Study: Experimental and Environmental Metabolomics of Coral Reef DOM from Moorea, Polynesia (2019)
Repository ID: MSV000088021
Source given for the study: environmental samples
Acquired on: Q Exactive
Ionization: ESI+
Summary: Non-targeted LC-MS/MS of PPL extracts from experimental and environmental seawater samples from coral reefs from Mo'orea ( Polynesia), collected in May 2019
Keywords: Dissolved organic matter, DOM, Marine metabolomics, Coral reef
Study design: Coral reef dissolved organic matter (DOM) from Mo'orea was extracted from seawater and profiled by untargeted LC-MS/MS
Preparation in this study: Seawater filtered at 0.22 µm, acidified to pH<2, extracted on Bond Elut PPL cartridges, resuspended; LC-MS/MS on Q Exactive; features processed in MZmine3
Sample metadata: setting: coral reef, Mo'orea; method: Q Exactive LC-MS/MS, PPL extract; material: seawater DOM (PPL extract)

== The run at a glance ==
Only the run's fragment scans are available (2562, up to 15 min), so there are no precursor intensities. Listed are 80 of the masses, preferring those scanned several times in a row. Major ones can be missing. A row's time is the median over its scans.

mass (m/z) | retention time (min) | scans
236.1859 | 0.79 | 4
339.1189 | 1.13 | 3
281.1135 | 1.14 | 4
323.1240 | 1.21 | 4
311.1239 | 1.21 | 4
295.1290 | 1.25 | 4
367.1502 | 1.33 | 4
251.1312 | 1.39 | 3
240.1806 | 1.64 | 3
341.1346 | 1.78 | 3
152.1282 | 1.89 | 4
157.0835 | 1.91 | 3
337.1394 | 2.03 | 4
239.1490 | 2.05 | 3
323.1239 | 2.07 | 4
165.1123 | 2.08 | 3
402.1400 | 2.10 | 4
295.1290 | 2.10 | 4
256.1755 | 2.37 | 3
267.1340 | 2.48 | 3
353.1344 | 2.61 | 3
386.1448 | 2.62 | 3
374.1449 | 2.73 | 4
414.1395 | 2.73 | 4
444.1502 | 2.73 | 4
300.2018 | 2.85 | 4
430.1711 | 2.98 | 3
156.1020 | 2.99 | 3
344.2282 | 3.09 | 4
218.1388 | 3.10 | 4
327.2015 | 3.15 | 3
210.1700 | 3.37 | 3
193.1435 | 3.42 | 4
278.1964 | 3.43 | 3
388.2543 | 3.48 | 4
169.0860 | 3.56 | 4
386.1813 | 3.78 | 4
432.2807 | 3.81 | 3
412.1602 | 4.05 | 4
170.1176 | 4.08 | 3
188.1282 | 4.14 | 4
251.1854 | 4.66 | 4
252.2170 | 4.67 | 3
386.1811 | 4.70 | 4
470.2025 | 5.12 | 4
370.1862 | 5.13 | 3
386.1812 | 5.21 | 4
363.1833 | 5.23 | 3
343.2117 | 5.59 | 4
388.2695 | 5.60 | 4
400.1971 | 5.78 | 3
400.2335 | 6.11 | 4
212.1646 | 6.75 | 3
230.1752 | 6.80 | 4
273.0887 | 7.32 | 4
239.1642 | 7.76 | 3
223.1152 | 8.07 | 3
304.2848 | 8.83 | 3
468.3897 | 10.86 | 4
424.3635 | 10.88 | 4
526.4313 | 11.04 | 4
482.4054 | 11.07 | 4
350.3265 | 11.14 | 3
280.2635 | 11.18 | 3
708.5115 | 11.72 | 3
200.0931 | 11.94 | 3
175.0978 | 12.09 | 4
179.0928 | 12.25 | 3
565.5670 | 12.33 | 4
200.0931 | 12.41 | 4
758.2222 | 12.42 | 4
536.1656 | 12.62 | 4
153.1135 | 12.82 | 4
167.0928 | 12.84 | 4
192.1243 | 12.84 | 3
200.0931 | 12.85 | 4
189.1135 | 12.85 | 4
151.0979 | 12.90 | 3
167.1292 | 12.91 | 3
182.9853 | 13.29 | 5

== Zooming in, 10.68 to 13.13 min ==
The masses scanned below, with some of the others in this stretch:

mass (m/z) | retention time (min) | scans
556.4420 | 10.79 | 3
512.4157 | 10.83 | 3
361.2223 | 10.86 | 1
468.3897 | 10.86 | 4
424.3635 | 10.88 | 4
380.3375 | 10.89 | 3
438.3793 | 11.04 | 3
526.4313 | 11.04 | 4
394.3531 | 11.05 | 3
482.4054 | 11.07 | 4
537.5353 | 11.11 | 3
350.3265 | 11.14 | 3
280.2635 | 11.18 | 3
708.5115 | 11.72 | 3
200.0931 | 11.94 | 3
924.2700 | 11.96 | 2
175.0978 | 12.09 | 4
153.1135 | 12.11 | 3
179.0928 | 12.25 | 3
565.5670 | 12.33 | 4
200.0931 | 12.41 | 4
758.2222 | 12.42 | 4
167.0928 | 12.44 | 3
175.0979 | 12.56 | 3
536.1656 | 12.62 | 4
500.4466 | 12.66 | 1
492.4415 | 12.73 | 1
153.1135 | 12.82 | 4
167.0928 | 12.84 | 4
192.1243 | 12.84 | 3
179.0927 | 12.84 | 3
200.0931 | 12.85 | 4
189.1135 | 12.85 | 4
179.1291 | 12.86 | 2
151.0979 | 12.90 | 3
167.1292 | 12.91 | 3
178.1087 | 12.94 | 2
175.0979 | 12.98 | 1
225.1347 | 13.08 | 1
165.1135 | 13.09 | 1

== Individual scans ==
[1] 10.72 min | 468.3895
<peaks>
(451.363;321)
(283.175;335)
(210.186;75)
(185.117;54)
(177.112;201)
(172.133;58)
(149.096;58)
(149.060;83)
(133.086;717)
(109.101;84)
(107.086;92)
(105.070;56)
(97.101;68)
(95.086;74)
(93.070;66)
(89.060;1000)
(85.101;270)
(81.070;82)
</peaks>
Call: Ion C24H54NO7+, likely [M+NH4]+ of C24H50O7; structure open. (p = 0.78). Class: Organooxygen compounds.
Peak formulas, by exact mass:
  451.363 C24H51O7+
  283.175 C12H27O7+
  210.186 C13H24NO+
  185.117 C10H17O3+
  172.133 C9H18NO2+
  149.096 C10H13O+
  149.060 C9H9O2+
  109.101 C8H13+
  107.086 C8H11+
  105.070 C8H9+
  97.101 C7H13+
  95.086 C7H11+
  93.070 C7H9+
  85.101 C6H13+
  81.070 C6H9+
Candidates for C24H50O7 [M+NH4]+, with the chance of each:
  0.38 Hexaethylene glycol monododecyl ether, CCCCCCCCCCCCOCCOCCOCCOCCOCCOCCO
  0.05 CCCCCCCCCCC(C)OCCOCCOCCOCCOCCOCCO (in silico)
  0.57 not listed

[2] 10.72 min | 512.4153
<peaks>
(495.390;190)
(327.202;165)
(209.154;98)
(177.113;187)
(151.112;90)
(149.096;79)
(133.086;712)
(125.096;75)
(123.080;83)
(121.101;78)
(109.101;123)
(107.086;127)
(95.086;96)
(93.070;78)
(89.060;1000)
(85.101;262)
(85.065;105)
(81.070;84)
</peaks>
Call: Tentatively Dodecylheptaglycol, CCCCCCCCCCCCOCCOCCOCCOCCOCCOCCOCCO or a related isomer (C26H54O8, [M+NH4]+). (p = 0.64). Class: Organooxygen compounds.
Peak formulas, by exact mass:
  495.390 C26H55O8+
  327.202 C14H31O8+
  209.154 C13H21O2+
  177.113 C8H17O4+
  151.112 C10H15O+
  149.096 C10H13O+
  133.086 C6H13O3+
  125.096 C8H13O+
  123.080 C8H11O+
  121.101 C9H13+
  109.101 C8H13+
  107.086 C8H11+
  95.086 C7H11+
  93.070 C7H9+
  89.060 C4H9O2+
  85.101 C6H13+
  85.065 C5H9O+
  81.070 C6H9+

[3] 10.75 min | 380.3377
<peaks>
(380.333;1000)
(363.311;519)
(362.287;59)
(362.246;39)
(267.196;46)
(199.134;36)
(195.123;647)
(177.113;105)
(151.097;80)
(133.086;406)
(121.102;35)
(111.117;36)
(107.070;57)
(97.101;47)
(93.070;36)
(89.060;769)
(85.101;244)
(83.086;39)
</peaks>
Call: Losses from the precursor: NH3 to 363.311. By mass alone: 151.097 C6H15O4+, 133.086 C6H13O3+, 107.070 C4H11O3+, 97.101 C7H13+, 89.060 C4H9O2+, 85.101 C6H13+, 83.086 C6H11+. Formula: undetermined. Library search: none.

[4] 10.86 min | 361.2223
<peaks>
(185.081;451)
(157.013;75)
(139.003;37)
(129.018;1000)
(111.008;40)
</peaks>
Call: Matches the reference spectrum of Tributyl citrate. Formula C18H32O7, ion [M+H]+, structure CCCCOC(=O)CC(O)(CC(=O)OCCCC)C(=O)OCCCC. Compound class: Organic acids and derivatives > Carboxylic acids and derivatives.
Peak formulas, by exact mass:
  185.081 C9H13O4+
  157.013 C6H5O5+
  129.018 C5H5O4+
  111.008 C5H3O3+

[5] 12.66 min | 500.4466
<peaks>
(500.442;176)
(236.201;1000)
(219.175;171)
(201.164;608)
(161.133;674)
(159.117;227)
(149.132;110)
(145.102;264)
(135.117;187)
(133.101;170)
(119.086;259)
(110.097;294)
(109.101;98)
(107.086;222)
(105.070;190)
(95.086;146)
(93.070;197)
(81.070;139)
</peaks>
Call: The ion is C33H58NO2+. (p = 0.91).
Peak formulas, by exact mass:
  500.442 C33H58NO2+ precursor
  236.201 C15H26NO+
  219.175 C15H23O+
  201.164 C15H21+
  161.133 C12H17+
  159.117 C12H15+
  149.132 C11H17+
  145.102 C11H13+
  135.117 C10H15+
  133.101 C10H13+
  119.086 C9H11+
  110.097 C7H12N+
  109.101 C8H13+
  107.086 C8H11+
  105.070 C8H9+
  95.086 C7H11+
  93.070 C7H9+
  81.070 C6H9+

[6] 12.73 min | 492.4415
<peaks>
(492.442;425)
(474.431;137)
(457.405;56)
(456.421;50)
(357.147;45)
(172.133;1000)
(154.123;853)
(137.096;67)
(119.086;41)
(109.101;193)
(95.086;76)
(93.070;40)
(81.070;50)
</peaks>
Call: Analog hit: FA 22:1 amide of gamma-aminobutyric acid | [M+H]+ | delta +68.0626 | +C5H8. Formula C31H57NO3, [M+H]+. Treat the relationship as a lead only.
Peak formulas, by exact mass:
  492.442 C31H58NO3+ precursor
  172.133 C9H18NO2+
  154.123 C9H16NO+
  109.101 C8H13+
  95.086 C7H11+
  93.070 C7H9+
  81.070 C6H9+

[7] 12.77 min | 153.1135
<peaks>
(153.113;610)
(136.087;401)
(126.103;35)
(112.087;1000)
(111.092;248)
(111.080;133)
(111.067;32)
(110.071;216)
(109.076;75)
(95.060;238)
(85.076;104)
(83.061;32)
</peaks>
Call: The ion is C7H13N4+. (p = 1.00).
Peak formulas, by exact mass:
  153.113 C7H13N4+ precursor
  136.087 C7H10N3+
  112.087 C5H10N3+
  111.092 C6H11N2+
  110.071 C5H8N3+
  109.076 C6H9N2+
  95.060 C5H7N2+
  85.076 C4H9N2+

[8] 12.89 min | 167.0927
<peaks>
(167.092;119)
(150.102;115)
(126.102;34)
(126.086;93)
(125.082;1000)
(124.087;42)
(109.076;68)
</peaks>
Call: Ion C7H11N4O+, likely [M+H]+ of C7H10N4O; structure open. (p = 0.94). Class: Organonitrogen compounds.
Peak formulas, by exact mass:
  167.092 C7H11N4O+ precursor
  125.082 C5H9N4+
  124.087 C6H10N3+
  109.076 C6H9N2+
Candidates for C7H10N4O [M+H]+, with the chance of each:
  0.06 CC(=O)Nc1nc(C)nc(C)n1 (in silico)
  0.05 CC(=O)Nc1nnc(C)c(C)n1 (in silico)
  0.04 N-[6-(methylamino)pyrimidin-4-yl]acetamide, CNc1cc(NC(C)=O)ncn1
  0.85 not listed

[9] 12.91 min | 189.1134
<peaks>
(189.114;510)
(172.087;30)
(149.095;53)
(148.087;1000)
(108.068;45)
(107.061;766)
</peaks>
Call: The ion is C10H13N4+. (p = 0.99).
Peak formulas, by exact mass:
  189.114 C10H13N4+ precursor
  148.087 C8H10N3+
  107.061 C6H7N2+

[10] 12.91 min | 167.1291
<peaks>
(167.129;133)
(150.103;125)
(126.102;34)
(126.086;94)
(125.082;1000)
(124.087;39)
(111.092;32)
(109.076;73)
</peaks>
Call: Ion C8H15N4+, likely [M+H]+ of C8H14N4; structure open. (p = 0.89).
Peak formulas, by exact mass:
  167.129 C8H15N4+ precursor
  150.103 C8H12N3+
  125.082 C5H9N4+
  109.076 C6H9N2+

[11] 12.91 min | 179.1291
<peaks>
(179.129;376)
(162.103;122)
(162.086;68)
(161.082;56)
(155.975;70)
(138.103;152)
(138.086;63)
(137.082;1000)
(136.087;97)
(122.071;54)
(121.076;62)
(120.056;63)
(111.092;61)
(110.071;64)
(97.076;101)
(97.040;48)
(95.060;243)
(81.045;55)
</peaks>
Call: The ion is C9H15N4+. (p = 0.99).
Peak formulas, by exact mass:
  179.129 C9H15N4+ precursor
  162.103 C9H12N3+
  138.103 C7H12N3+
  137.082 C6H9N4+
  136.087 C7H10N3+
  122.071 C6H8N3+
  121.076 C7H9N2+
  120.056 C6H6N3+
  111.092 C6H11N2+
  110.071 C5H8N3+
  97.076 C5H9N2+
  95.060 C5H7N2+
  81.045 C4H5N2+

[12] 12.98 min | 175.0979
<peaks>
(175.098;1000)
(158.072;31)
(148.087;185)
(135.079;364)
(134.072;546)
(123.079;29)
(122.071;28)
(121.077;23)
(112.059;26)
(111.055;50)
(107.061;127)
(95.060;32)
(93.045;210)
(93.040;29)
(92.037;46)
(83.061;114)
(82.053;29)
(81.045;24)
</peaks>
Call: The ion is C9H11N4+. (p = 0.97).
Peak formulas, by exact mass:
  175.098 C9H11N4+ precursor
  158.072 C9H8N3+
  148.087 C8H10N3+
  135.079 C7H9N3+•
  134.072 C7H8N3+
  122.071 C6H8N3+
  121.077 C7H9N2+
  107.061 C6H7N2+
  95.060 C5H7N2+
  93.045 C5H5N2+
  83.061 C4H7N2+
  81.045 C4H5N2+

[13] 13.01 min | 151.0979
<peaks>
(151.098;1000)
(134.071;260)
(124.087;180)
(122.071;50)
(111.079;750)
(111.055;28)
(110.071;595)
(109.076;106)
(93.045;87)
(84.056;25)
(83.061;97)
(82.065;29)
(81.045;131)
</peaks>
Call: The ion is C7H11N4+. (p = 0.99).
Peak formulas, by exact mass:
  151.098 C7H11N4+ precursor
  134.071 C7H8N3+
  124.087 C6H10N3+
  122.071 C6H8N3+
  110.071 C5H8N3+
  109.076 C6H9N2+
  93.045 C5H5N2+
  83.061 C4H7N2+
  81.045 C4H5N2+

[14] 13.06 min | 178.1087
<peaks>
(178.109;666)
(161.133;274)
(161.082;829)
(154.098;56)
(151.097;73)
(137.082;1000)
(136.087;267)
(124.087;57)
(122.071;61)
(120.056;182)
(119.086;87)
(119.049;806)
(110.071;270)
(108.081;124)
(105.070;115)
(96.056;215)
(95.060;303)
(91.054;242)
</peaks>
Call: The ion is C8H12N5+. (p = 0.99).
Peak formulas, by exact mass:
  178.109 C8H12N5+ precursor
  161.082 C8H9N4+
  151.097 C7H11N4+
  137.082 C6H9N4+
  136.087 C7H10N3+
  124.087 C6H10N3+
  122.071 C6H8N3+
  120.056 C6H6N3+
  110.071 C5H8N3+
  96.056 C4H6N3+
  95.060 C5H7N2+

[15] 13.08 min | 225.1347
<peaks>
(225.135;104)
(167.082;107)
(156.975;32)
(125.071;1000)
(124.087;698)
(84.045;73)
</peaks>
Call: The ion is C10H17N4O2+. Another ion of the same compound would help confirm this. (p = 0.95).
Peak formulas, by exact mass:
  225.135 C10H17N4O2+ precursor
  167.082 C8H11N2O2+
  125.071 C6H9N2O+
  124.087 C6H10N3+
  84.045 C4H6NO+

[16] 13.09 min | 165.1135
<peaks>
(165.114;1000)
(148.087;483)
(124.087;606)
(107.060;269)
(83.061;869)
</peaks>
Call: The ion is C8H13N4+. (p = 1.00).
Peak formulas, by exact mass:
  165.114 C8H13N4+ precursor
  148.087 C8H10N3+
  124.087 C6H10N3+
  107.060 C6H7N2+
  83.061 C4H7N2+

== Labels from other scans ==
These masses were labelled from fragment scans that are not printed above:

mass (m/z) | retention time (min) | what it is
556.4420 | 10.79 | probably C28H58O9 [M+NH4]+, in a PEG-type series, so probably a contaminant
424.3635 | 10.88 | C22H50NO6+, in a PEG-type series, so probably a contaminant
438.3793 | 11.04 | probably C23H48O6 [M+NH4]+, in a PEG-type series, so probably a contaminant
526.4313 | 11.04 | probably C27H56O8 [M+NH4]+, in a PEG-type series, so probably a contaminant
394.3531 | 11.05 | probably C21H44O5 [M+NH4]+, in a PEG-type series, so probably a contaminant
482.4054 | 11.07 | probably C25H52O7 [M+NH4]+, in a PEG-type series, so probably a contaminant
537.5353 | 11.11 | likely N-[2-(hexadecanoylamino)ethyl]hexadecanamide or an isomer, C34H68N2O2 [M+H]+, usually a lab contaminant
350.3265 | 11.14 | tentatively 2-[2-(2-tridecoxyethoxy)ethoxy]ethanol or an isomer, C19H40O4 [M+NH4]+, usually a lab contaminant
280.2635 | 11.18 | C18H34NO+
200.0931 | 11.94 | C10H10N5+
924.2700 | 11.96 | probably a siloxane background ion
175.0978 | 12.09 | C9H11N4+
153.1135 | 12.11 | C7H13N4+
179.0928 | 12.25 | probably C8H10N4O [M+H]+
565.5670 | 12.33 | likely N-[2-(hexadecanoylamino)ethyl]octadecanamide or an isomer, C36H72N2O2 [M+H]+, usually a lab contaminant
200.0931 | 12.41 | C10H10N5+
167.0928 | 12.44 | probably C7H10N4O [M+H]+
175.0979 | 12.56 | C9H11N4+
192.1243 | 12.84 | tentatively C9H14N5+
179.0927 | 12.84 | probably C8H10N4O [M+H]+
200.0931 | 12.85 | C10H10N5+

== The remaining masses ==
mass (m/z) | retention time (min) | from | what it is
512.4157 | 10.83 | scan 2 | tentatively Dodecylheptaglycol or an isomer, C26H54O8 [M+NH4]+, usually a lab contaminant
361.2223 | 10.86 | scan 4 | putatively Tributyl citrate, C18H32O7 [M+H]+, usually a lab contaminant
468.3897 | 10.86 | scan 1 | probably C24H50O7 [M+NH4]+, in a PEG-type series, so probably a contaminant
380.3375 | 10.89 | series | probably an ethoxylated polymer, in a series 44.026 Da apart in neutral mass
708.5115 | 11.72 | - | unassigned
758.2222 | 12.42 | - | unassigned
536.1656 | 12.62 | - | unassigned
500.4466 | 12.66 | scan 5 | C33H58NO2+
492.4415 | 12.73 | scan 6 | probably C31H57NO3 [M+H]+
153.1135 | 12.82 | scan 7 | C7H13N4+
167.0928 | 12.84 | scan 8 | probably C7H10N4O [M+H]+
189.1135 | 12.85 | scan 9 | C10H13N4+
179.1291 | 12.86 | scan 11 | C9H15N4+
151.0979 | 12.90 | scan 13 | C7H11N4+
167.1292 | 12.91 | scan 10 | probably C8H14N4 [M+H]+
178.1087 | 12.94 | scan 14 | C8H12N5+
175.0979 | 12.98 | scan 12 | C9H11N4+
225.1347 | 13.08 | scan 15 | probably C10H17N4O2+
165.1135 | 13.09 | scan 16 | C8H13N4+